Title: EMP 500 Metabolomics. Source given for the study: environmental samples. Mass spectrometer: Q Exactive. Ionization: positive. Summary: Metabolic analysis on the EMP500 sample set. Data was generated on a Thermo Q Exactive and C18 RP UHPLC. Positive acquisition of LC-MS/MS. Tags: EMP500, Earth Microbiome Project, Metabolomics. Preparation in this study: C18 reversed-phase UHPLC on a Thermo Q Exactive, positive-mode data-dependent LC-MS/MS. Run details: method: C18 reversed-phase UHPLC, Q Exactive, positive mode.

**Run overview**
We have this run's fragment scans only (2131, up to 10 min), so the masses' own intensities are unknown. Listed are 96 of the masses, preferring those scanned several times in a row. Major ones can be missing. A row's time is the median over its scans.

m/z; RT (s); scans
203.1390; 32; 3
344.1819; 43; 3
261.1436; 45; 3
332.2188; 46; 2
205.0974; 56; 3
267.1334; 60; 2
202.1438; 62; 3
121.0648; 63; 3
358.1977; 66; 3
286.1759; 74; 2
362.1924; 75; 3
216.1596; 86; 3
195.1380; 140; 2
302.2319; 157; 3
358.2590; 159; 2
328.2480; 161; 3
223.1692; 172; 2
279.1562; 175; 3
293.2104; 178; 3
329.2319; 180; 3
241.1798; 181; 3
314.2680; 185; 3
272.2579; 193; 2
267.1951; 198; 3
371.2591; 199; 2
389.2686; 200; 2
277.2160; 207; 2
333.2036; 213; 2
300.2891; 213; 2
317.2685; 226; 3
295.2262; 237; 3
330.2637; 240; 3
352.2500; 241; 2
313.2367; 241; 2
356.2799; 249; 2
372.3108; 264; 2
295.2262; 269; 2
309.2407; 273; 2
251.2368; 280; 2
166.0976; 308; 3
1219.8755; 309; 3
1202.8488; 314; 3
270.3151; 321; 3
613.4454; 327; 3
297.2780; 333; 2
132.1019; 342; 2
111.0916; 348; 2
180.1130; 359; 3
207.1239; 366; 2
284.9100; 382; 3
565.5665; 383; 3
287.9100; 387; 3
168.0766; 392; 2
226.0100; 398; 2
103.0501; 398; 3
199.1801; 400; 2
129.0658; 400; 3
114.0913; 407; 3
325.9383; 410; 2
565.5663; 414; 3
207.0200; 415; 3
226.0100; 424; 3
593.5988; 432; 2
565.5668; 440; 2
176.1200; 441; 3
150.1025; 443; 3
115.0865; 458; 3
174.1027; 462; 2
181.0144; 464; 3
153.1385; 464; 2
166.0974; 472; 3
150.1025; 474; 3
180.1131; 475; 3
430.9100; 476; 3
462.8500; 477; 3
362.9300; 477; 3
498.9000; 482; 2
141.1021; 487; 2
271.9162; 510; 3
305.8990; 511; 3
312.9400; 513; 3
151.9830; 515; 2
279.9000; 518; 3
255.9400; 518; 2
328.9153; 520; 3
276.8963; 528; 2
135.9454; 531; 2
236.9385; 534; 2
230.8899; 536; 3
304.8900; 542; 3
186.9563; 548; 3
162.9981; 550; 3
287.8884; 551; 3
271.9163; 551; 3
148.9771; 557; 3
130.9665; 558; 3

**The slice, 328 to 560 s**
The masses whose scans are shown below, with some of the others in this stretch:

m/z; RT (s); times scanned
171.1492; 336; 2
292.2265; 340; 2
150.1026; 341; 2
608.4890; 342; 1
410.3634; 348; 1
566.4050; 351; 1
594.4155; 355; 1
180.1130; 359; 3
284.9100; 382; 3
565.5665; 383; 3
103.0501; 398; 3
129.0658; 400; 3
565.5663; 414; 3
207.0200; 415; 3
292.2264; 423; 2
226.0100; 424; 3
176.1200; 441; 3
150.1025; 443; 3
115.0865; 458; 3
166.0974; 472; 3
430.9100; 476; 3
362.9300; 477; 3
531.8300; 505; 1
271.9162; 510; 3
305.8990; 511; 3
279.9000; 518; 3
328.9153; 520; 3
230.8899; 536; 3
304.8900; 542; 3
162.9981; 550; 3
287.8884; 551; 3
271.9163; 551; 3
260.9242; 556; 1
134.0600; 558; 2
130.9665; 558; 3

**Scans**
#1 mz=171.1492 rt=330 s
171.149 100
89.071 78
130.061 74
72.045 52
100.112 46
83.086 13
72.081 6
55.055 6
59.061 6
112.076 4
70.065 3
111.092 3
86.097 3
Likely formula C9H18N2O ([M+H]+, ion C9H19N2O+).
Peak formulas, by exact mass:
- 171.149 C9H19N2O+ precursor
- 112.076 C6H10NO+
- 100.112 C6H14N+
- 89.071 C3H9N2O+
- 83.086 C6H11+
- 72.081 C4H10N+
- 72.045 C3H6NO+
- 70.065 C4H8N+
- 59.061 C2H7N2+
- 55.055 C4H7+

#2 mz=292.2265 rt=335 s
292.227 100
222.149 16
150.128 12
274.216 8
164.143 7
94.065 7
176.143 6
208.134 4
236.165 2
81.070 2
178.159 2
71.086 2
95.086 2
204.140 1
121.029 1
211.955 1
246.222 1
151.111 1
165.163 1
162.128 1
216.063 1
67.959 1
Ion formula C18H30NO2+; adduct and structure open.
Peak formulas, by exact mass:
- 292.227 C18H30NO2+ precursor
- 274.216 C18H28NO+
- 246.222 C17H28N+
- 236.165 C14H22NO2+
- 222.149 C13H20NO2+
- 208.134 C12H18NO2+
- 178.159 C12H20N+
- 176.143 C12H18N+
- 165.163 C12H21+
- 164.143 C11H18N+
- 162.128 C11H16N+
- 151.111 C10H15O+
- 150.128 C10H16N+
- 121.029 C7H5O2+
- 95.086 C7H11+
- 94.065 C6H8N+
- 81.070 C6H9+
- 71.086 C5H11+

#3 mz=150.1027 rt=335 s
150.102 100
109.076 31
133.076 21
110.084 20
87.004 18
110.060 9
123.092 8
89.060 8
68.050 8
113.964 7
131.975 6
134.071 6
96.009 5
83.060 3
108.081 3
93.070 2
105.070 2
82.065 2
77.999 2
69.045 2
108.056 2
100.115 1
Ion formula C8H12N3+; adduct and structure open.
Peak formulas, by exact mass:
- 150.102 C8H12N3+ precursor
- 134.071 C7H8N3+
- 133.076 C8H9N2+
- 123.092 C7H11N2+
- 109.076 C6H9N2+
- 108.081 C7H10N+
- 108.056 C5H6N3+
- 93.070 C7H9+
- 83.060 C4H7N2+
- 82.065 C5H8N+
- 69.045 C3H5N2+
- 68.050 C4H6N+

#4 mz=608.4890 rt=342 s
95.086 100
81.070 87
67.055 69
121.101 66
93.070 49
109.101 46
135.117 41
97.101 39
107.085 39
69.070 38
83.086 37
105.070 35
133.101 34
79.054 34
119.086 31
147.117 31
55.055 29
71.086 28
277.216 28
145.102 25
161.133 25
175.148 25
Ion formula probably C36H66NO6+. This ion alone may not settle the call.
Peak formulas, by exact mass:
- 277.216 C18H29O2+
- 175.148 C13H19+
- 161.133 C12H17+
- 147.117 C11H15+
- 145.102 C11H13+
- 135.117 C10H15+
- 133.101 C10H13+
- 121.101 C9H13+
- 119.086 C9H11+
- 109.101 C8H13+
- 107.085 C8H11+
- 105.070 C8H9+
- 97.101 C7H13+
- 95.086 C7H11+
- 93.070 C7H9+
- 83.086 C6H11+
- 81.070 C6H9+
- 79.054 C6H7+
- 71.086 C5H11+
- 69.070 C5H9+
- 67.055 C5H7+
- 55.055 C4H7+

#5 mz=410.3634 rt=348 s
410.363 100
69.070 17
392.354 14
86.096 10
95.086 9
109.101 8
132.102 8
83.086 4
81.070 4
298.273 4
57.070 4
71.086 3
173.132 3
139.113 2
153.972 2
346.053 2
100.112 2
Tentatively the lipid FA 19:1 amide of leucine (C25H47NO3, [M+H]+).
Peak formulas, by exact mass:
- 410.363 C25H48NO3+ precursor
- 392.354 C25H46NO2+
- 298.273 C18H36NO2+
- 173.132 C13H17+
- 132.102 C6H14NO2+
- 109.101 C8H13+
- 100.112 C6H14N+
- 95.086 C7H11+
- 86.096 C5H12N+
- 83.086 C6H11+
- 81.070 C6H9+
- 71.086 C5H11+
- 69.070 C5H9+
- 57.070 C4H9+

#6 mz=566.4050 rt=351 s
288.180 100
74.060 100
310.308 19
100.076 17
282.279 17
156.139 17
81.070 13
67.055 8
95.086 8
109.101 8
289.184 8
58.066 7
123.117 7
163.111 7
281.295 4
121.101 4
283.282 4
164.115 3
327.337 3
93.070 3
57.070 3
By mass alone: 156.139 C9H18NO+, 123.117 C9H15+, 109.101 C8H13+, 95.086 C7H11+, 81.070 C6H9+, 74.060 C3H8NO+, 67.055 C5H7+, 58.066 C3H8N+.

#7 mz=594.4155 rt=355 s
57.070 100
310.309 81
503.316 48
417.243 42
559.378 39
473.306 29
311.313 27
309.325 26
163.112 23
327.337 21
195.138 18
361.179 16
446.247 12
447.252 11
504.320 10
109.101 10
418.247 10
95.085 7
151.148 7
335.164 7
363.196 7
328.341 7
Losses from the precursor: H2O + NH3 to 559.378. By mass alone: 151.148 C11H19+, 109.101 C8H13+, 95.085 C7H11+, 57.070 C4H9+.

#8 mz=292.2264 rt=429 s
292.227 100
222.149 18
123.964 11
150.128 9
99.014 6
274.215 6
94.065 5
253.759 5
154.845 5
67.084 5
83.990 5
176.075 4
Ion formula probably C18H30NO2+.

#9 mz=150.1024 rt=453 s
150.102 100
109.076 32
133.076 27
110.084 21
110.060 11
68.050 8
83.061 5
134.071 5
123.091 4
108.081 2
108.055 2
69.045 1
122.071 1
Ion formula C8H12N3+; adduct and structure open.
Peak formulas, by exact mass:
- 150.102 C8H12N3+ precursor
- 134.071 C7H8N3+
- 133.076 C8H9N2+
- 123.091 C7H11N2+
- 109.076 C6H9N2+
- 108.081 C7H10N+
- 108.055 C5H6N3+
- 83.061 C4H7N2+
- 69.045 C3H5N2+
- 68.050 C4H6N+

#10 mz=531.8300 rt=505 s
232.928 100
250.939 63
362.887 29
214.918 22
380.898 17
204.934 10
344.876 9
Likely inorganic or metal-containing ion.

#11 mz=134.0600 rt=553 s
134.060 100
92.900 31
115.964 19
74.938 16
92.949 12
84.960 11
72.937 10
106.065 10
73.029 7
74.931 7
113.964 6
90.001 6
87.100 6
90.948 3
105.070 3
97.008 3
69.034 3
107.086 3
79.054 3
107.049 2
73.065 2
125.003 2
Ion formula probably C8H8NO+.

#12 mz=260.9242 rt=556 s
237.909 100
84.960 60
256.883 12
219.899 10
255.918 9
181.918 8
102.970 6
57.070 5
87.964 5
Likely inorganic or metal-containing ion.

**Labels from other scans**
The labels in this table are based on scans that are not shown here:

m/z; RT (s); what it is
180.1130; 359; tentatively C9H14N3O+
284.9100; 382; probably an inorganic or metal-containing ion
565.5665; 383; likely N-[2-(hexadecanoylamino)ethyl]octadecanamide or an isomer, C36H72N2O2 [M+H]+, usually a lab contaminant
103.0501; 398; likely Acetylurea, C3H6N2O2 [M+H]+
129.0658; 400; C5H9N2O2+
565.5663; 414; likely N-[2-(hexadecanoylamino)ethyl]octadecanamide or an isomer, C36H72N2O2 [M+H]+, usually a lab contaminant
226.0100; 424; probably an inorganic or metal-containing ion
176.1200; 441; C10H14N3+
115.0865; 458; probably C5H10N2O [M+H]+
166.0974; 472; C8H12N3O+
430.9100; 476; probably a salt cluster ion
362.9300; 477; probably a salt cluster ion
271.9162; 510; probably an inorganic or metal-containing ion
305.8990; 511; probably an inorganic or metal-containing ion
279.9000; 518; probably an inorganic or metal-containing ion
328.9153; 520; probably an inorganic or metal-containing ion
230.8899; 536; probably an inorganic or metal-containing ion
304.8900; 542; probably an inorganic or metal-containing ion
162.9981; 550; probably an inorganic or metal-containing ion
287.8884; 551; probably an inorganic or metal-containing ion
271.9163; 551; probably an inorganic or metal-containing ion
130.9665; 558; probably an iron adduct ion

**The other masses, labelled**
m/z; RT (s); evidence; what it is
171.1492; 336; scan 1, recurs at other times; probably C9H18N2O [M+H]+ (perhaps background, or a peak's tail)
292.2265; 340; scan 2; C18H30NO2+
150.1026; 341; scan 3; C8H12N3+
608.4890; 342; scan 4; tentatively C36H66NO6+
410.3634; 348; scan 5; tentatively FA 19:1 amide of leucine, C25H47NO3 [M+H]+
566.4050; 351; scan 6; unknown
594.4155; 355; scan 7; unknown
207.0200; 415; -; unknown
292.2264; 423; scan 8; tentatively C18H30NO2+
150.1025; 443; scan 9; C8H12N3+
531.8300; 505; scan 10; probably an inorganic or metal-containing ion
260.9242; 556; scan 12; probably an inorganic or metal-containing ion
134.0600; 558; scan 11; tentatively C8H8NO+